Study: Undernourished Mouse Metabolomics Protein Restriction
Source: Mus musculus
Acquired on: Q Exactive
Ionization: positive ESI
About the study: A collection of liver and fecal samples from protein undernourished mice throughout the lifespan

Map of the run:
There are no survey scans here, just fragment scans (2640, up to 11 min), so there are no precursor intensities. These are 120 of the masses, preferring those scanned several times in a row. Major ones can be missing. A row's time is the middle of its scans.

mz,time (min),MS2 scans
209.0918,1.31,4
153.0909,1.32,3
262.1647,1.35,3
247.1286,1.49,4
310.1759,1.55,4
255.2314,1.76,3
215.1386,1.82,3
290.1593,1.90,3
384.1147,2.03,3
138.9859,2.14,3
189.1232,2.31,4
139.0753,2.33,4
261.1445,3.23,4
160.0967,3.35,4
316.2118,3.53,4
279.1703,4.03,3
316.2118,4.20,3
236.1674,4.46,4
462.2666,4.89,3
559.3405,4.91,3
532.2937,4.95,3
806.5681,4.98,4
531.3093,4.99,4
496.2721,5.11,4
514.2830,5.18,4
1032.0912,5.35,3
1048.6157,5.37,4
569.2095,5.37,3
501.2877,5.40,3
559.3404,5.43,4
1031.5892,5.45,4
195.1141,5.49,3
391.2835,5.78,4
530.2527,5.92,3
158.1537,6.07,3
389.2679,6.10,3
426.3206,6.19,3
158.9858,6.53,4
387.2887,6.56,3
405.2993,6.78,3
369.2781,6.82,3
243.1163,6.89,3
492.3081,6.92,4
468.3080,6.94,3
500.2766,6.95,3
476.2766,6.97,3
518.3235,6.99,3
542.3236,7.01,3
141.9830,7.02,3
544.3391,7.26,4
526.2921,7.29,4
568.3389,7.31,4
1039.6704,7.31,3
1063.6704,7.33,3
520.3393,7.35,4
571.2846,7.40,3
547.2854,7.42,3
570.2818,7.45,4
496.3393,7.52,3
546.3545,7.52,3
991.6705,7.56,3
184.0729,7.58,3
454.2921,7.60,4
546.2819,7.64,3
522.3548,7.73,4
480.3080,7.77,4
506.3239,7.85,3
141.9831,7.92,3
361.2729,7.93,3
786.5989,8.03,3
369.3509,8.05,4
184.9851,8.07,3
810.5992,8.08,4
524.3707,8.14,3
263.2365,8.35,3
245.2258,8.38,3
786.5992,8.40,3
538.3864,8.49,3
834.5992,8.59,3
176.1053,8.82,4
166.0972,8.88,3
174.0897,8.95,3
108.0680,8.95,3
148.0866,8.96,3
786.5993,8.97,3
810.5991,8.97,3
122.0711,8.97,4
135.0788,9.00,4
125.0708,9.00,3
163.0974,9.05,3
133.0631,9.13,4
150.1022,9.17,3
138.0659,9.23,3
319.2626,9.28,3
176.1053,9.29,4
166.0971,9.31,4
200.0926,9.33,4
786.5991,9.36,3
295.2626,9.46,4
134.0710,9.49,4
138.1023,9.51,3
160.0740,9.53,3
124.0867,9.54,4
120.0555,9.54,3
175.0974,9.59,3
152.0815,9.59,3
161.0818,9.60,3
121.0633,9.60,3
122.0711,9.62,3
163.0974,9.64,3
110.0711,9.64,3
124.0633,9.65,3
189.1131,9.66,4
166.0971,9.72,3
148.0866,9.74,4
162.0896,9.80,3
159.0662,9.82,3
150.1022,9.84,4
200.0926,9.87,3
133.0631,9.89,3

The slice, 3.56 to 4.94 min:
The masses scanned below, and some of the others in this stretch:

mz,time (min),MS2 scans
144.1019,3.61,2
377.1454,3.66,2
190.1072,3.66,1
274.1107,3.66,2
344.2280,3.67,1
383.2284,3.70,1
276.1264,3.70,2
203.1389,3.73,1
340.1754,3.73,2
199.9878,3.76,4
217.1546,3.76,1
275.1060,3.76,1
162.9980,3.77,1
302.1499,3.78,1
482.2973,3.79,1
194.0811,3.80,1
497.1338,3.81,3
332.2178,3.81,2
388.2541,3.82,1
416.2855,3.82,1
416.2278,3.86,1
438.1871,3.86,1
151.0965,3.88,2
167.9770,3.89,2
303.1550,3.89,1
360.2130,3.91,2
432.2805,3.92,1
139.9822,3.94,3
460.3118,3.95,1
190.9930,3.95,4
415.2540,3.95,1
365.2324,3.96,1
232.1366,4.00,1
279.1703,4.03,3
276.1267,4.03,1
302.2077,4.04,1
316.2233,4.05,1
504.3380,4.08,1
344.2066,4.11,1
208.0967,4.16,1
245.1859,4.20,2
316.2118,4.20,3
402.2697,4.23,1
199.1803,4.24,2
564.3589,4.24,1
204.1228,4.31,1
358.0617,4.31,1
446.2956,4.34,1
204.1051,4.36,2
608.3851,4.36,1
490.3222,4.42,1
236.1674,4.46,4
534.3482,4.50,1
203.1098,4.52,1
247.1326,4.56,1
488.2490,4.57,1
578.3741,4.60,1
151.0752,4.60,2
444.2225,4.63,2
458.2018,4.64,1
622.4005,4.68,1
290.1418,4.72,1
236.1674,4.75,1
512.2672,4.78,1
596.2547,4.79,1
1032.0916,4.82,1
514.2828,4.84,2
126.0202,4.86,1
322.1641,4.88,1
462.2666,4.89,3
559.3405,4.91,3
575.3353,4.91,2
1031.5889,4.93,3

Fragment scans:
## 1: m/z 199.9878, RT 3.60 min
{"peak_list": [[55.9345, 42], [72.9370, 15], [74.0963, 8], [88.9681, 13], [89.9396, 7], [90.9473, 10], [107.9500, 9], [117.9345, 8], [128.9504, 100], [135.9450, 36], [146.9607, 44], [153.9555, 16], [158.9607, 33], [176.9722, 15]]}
Likely inorganic or metal-containing ion. (p = 0.80)

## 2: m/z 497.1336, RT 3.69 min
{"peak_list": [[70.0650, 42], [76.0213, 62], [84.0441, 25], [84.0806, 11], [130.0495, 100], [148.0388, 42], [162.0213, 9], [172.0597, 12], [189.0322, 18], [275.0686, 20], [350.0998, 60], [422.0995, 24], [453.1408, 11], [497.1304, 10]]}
C20H25N4O9S+; most likely C20H24N4O9S as [M+H]+. No structure assigned. (p = 0.77) Likely class: Carboxylic acids and derivatives.

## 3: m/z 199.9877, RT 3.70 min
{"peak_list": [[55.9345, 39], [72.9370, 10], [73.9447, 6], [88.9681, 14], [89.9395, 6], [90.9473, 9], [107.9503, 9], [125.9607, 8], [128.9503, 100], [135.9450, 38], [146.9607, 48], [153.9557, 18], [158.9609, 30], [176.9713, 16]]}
Likely inorganic or metal-containing ion. (p = 0.80)

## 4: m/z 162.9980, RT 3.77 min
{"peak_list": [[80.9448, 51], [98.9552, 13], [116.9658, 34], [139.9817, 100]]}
Likely inorganic or metal-containing ion. (p = 0.80)

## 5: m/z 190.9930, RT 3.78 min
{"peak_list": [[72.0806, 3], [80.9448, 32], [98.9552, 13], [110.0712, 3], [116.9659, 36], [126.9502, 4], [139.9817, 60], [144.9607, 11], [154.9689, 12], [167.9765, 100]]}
Likely inorganic or metal-containing ion. (p = 0.80)

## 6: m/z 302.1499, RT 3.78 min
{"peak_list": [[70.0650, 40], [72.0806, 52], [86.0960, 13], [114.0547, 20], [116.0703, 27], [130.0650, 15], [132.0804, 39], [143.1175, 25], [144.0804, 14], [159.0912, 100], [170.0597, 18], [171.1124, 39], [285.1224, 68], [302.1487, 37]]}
Neutral losses: NH3 to 285.1224. [M+H]+ of C16H19N3O3; probably trp-pro, NC(Cc1c[nH]c2ccccc12)C(=O)N1CCCC1C(=O)O or a near isomer. (p = 0.80) Likely class: Carboxylic acids and derivatives.

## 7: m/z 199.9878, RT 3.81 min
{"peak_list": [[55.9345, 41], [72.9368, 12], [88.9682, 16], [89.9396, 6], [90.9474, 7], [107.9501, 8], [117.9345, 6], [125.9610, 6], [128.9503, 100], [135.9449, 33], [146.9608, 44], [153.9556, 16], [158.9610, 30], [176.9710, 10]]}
Likely inorganic or metal-containing ion. (p = 0.80)

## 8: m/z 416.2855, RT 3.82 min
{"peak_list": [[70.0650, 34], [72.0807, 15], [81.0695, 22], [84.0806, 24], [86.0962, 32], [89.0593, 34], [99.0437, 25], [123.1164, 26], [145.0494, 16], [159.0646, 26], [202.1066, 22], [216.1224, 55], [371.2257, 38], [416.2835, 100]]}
Low-mass fragments fit 159.0646 C7H11O4+, 123.1164 C9H15+, 89.0593 C4H9O2+, 86.0962 C5H12N+, 70.0650 C4H8N+. Commonly read as 89.0593 (polyethylene glycol unit), 86.0962 (leucine or isoleucine immonium), 70.0650 (proline immonium), though other structures fit.

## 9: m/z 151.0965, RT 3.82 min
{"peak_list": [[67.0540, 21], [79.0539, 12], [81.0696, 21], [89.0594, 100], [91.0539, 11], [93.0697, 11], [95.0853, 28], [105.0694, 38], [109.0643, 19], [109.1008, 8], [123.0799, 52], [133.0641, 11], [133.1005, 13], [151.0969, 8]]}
Likely Triethylene glycol, OCCOCCOCCO (C6H14O4, [M+H]+).

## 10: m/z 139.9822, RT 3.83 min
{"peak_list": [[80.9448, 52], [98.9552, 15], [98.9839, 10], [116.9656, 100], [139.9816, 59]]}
Likely inorganic or metal-containing ion. (p = 0.80)

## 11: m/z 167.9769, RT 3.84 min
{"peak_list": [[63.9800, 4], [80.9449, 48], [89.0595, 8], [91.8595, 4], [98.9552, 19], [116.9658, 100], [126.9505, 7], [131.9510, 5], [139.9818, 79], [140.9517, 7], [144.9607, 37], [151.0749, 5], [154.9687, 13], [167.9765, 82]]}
Likely inorganic or metal-containing ion. (p = 0.80)

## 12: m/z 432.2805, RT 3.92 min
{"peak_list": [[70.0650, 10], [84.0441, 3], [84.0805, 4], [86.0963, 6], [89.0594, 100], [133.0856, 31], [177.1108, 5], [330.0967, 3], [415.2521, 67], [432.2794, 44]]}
Likely Nonaethylene glycol, OCCOCCOCCOCCOCCOCCOCCOCCOCCO (C18H38O10, [M+NH4]+). (p = 0.84). Likely class: Organooxygen compounds.
Ranked candidates for C18H38O10 [M+NH4]+:
Nonaethylene glycol, OCCOCCOCCOCCOCCOCCOCCOCCOCCO (84%)
other (16%)

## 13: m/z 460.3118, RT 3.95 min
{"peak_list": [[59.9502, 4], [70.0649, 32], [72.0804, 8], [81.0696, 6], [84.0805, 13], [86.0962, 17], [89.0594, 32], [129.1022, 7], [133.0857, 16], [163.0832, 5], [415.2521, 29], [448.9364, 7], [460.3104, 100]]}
Best ion formula, uncertain: C20H46NO10+. (p = 0.88) Likely class: Organooxygen compounds.

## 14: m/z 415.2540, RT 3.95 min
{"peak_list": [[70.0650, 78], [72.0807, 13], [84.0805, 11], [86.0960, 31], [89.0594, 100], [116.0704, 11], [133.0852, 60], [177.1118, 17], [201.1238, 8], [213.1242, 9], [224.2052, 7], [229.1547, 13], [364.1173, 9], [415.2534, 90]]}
Elutes with scan 12, and together they fit one molecule, C18H38O10, as [M+NH4]+ there and [M+H]+ here. From this scan alone: Low-mass fragments fit 133.0852 C6H13O3+, 89.0594 C4H9O2+, 86.0960 C5H12N+, 72.0807 C4H10N+, 70.0650 C4H8N+. Commonly read as 133.0852 (polyethylene glycol unit), 89.0594 (polyethylene glycol unit), 86.0960 (leucine or isoleucine immonium), though other structures fit. Formula candidates: C19H35N4O6+ 0.40.

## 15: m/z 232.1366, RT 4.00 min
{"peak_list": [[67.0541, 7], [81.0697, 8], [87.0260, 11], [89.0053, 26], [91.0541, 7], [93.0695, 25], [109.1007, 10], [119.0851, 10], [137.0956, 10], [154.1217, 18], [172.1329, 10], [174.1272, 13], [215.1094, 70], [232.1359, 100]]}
Neutral losses: NH3 to 215.1094. Best ion formula, uncertain: C11H22NO2S+. (p = 0.55).
Ranked candidates for C11H21NO2S [M+H]+:
2-(oxan-4-yl)-1-(1,4-oxathian-2-yl)ethanamine, NC(CC1CCOCC1)C1CSCCO1 (31%)
other (69%)

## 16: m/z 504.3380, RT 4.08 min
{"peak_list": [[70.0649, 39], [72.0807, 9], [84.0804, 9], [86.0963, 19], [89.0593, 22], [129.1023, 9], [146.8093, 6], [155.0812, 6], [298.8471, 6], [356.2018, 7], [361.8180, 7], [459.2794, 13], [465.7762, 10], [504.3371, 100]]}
Neutral losses: C2H7N to 459.2794. Composition C22H50NO11+; not identified further. (p = 0.92) Likely class: Organooxygen compounds. This scan alone may not settle the call.

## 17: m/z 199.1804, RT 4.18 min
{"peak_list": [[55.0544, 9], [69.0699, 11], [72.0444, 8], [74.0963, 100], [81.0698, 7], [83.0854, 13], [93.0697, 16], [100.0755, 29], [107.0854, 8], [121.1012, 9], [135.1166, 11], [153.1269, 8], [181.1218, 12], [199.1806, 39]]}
Best ion formula, uncertain: C11H23N2O+. (p = 0.53).
Ranked candidates for C11H22N2O [M+H]+:
3-cyclohexyl-1,1-diethylurea, CCN(CC)C(=O)NC1CCCCC1 (20%)
1-butyl-3-cyclohexylurea, CCCCNC(=O)NC1CCCCC1 (7%)
other (73%)

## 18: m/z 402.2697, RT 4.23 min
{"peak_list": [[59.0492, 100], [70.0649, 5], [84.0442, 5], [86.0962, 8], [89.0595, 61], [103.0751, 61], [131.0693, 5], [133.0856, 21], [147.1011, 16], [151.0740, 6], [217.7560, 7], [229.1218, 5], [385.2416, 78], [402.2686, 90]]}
Neutral losses: NH3 to 385.2416. [M+NH4]+ of C17H36O9; best candidate, uncertain: COCCOCCOCCOCCOCCOCCOCCOCCO. (p = 0.69). Likely class: Organooxygen compounds.
Ranked candidates for C17H36O9 [M+NH4]+:
COCCOCCOCCOCCOCCOCCOCCOCCO (69%)
other (31%)

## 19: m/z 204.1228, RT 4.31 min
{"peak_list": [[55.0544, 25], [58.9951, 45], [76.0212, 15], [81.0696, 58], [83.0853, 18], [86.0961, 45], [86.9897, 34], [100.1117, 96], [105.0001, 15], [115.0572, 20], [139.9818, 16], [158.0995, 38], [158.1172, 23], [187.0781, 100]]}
Neutral losses: CH2O2 to 158.1172. Best ion formula, uncertain: C9H18NO4+.

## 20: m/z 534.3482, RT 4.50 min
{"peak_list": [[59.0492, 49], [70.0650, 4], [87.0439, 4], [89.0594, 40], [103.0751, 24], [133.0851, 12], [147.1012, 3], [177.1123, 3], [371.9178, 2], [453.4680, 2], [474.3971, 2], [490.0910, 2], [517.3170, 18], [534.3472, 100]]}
Likely COCCOCCOCCOCCOCCOCCOCCOCCOCCOCCOCCO (C23H48O12, [M+NH4]+). (p = 0.71).
Ranked candidates for C23H48O12 [M+NH4]+:
COCCOCCOCCOCCOCCOCCOCCOCCOCCOCCOCCO (71%)
other (29%)

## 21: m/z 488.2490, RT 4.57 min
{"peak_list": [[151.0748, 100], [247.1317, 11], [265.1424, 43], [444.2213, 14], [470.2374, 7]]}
Formula candidates: C23H38NO10+ 0.79; C24H42NO5S2+ 0.15.

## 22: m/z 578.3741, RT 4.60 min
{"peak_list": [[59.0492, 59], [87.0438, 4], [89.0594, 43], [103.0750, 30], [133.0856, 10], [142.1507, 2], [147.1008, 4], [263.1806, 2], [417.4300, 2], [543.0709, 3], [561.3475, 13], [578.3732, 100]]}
Neutral losses: NH3 to 561.3475. Likely COCCOCCOCCOCCOCCOCCOCCOCCOCCOCCOCCOCCO (C25H52O13, [M+NH4]+). (p = 0.71). Likely class: Organooxygen compounds.
Ranked candidates for C25H52O13 [M+NH4]+:
COCCOCCOCCOCCOCCOCCOCCOCCOCCOCCOCCOCCO (71%)
other (29%)

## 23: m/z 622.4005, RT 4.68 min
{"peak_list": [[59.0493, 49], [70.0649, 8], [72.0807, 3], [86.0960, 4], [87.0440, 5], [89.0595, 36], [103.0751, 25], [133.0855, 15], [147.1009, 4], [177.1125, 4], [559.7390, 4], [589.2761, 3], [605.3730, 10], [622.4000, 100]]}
Neutral losses: NH3 to 605.3730. [M+NH4]+ of C27H56O14; best candidate, uncertain: COCCOCCOCCOCCOCCOCCOCCOCCOCCOCCOCCOCCOCCO. (p = 0.63). Likely class: Organooxygen compounds.
Ranked candidates for C27H56O14 [M+NH4]+:
COCCOCCOCCOCCOCCOCCOCCOCCOCCOCCOCCOCCOCCO (63%)
other (37%)

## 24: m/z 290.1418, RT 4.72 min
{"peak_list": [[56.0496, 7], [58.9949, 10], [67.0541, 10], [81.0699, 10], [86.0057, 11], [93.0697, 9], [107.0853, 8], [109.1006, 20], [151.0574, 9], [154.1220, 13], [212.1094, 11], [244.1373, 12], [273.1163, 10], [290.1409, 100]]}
Neutral losses: CH2O2 to 244.1373. Best ion formula, uncertain: C13H24NO4S+. (p = 0.76)

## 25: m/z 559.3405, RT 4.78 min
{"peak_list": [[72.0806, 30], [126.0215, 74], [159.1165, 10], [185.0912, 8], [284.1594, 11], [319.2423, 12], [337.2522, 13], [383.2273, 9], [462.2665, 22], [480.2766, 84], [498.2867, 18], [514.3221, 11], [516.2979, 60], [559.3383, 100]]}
Best ion formula, uncertain: C28H51N2O7S+. (p = 0.79) Likely class: Steroids and steroid derivatives.

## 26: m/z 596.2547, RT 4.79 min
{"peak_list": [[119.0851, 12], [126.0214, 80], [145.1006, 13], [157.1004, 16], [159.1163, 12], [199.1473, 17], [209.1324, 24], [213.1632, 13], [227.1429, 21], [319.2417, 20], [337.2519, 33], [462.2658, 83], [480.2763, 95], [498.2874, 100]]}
Tentatively 3-Sulfocholyltaurine, CC(CCC(=O)NCCS(=O)(=O)O)C1CCC2C3C(O)CC4CC(OS(=O)(=O)O)CCC4(C)C3CC(O)C12C or a related isomer (C26H45NO10S2, [M+H]+). (p = 0.51).
Ranked candidates for C26H45NO10S2 [M+H]+:
3-Sulfocholyltaurine, CC(CCC(=O)NCCS(=O)(=O)O)C1CCC2C3C(O)CC4CC(OS(=O)(=O)O)CCC4(C)C3CC(O)C12C (32%)
CC(CCC(=O)NCCS(=O)(=O)O)C1CCC2C3C(OS(=O)(=O)O)CC4CC(O)CCC4(C)C3CC(O)C12C (7%)
CC(CCC(=O)NCCS(=O)(=O)O)C1CCC2C3C(OS(=O)(=O)O)C(O)C4CC(O)CCC4(C)C3CCC12C (3%)
other (58%)

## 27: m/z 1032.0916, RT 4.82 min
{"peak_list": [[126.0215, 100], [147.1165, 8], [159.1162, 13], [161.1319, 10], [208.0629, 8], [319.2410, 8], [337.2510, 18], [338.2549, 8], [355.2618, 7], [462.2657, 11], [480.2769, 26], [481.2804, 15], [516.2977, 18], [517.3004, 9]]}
Low-mass fragments fit 161.1319 C12H17+, 159.1162 C12H15+, 147.1165 C11H15+.

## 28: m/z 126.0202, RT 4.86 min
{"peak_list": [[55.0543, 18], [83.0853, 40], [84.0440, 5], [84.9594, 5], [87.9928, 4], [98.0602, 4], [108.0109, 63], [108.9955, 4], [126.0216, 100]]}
C2H8NO3S+; most likely C2H7NO3S as [M+H]+. No structure assigned. (p = 0.88).
Ranked candidates for C2H7NO3S [M+H]+:
Taurine, NCCS(=O)(=O)O (25%)
other (75%)

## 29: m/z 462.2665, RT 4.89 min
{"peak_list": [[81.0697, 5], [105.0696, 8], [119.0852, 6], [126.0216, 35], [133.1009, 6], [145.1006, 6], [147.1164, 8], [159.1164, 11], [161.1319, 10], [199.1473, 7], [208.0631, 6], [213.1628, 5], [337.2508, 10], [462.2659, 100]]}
Best ion formula, uncertain: C26H40NO4S+. May be an in-source fragment. (p = 0.64)

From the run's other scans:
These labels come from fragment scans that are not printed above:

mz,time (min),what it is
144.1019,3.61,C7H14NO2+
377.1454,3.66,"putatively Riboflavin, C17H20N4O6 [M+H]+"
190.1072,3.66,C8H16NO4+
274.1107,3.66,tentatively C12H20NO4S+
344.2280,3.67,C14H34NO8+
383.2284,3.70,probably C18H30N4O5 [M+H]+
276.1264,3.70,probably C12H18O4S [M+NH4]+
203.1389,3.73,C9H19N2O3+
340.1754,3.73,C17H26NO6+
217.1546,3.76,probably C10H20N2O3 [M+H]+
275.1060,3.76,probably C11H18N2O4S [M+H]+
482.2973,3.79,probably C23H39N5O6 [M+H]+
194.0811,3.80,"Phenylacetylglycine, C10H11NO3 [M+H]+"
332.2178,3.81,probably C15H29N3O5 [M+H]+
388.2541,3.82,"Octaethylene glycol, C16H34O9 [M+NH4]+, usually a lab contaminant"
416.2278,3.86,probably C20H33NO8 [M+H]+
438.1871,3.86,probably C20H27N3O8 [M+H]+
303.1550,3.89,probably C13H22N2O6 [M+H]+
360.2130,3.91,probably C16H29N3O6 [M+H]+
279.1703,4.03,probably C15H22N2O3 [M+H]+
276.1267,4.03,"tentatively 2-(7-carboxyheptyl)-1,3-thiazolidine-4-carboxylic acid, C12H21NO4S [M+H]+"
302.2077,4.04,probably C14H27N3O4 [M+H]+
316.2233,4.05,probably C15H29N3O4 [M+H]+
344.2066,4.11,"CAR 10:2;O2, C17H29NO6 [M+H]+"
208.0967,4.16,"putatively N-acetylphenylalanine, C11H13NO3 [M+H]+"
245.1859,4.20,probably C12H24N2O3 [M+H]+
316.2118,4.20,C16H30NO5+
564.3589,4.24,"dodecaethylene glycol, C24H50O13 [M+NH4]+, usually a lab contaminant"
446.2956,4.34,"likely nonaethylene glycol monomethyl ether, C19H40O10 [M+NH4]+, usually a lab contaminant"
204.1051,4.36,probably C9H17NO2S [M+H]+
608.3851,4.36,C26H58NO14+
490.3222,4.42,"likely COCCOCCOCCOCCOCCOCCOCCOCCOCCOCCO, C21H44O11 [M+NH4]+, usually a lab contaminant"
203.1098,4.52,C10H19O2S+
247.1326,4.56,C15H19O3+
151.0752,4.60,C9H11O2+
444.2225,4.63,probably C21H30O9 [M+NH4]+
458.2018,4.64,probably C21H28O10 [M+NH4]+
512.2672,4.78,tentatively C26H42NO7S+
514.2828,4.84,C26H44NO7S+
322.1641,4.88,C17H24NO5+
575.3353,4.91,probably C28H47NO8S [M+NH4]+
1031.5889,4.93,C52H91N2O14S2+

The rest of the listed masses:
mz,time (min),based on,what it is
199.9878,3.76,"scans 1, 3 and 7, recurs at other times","probably an inorganic or metal-containing ion (perhaps background, or a peak's tail)"
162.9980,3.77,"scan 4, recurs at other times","probably an inorganic or metal-containing ion (perhaps background, or a peak's tail)"
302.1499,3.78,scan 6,"likely trp-pro or an isomer, C16H19N3O3 [M+H]+"
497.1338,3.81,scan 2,probably C20H24N4O9S [M+H]+
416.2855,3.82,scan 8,unknown
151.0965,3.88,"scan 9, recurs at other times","likely Triethylene glycol, C6H14O4 [M+H]+, usually a lab contaminant (perhaps background, or a peak's tail)"
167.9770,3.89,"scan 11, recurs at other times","probably an inorganic or metal-containing ion (perhaps background, or a peak's tail)"
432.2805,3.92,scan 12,"likely Nonaethylene glycol, C18H38O10 [M+NH4]+, usually a lab contaminant"
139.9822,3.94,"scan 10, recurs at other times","probably an inorganic or metal-containing ion (perhaps background, or a peak's tail)"
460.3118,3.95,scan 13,tentatively C20H46NO10+
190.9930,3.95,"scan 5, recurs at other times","probably an inorganic or metal-containing ion (perhaps background, or a peak's tail)"
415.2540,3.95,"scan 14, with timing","probably [M+H]+ of the molecule that gives 432.2805 (likely Nonaethylene glycol), usually a lab contaminant"
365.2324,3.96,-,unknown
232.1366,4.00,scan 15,tentatively C11H22NO2S+
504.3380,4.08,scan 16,probably C22H50NO11+
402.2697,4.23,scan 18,"tentatively COCCOCCOCCOCCOCCOCCOCCOCCO, C17H36O9 [M+NH4]+, usually a lab contaminant"
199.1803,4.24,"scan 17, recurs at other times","tentatively C11H23N2O+ (perhaps background, or a peak's tail)"
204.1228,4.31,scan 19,tentatively C9H18NO4+
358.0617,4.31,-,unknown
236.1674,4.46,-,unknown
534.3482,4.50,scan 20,"likely COCCOCCOCCOCCOCCOCCOCCOCCOCCOCCOCCO, C23H48O12 [M+NH4]+, usually a lab contaminant"
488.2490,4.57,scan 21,unknown
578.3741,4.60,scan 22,"likely COCCOCCOCCOCCOCCOCCOCCOCCOCCOCCOCCOCCO, C25H52O13 [M+NH4]+, usually a lab contaminant"
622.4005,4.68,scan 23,"tentatively COCCOCCOCCOCCOCCOCCOCCOCCOCCOCCOCCOCCOCCO, C27H56O14 [M+NH4]+, usually a lab contaminant"
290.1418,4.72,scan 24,tentatively C13H24NO4S+
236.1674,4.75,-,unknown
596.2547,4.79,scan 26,"tentatively 3-Sulfocholyltaurine or an isomer, C26H45NO10S2 [M+H]+"
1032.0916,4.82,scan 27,unknown
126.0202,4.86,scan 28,probably C2H7NO3S [M+H]+
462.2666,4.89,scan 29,tentatively C26H40NO4S+
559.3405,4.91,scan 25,tentatively C28H51N2O7S+

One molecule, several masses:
- At 3.92 min, 2 masses probably come from one molecule, likely Nonaethylene glycol (C18H38O10), usually a lab contaminant: 432.2805 [M+NH4]+ and 415.2540 [M+H]+.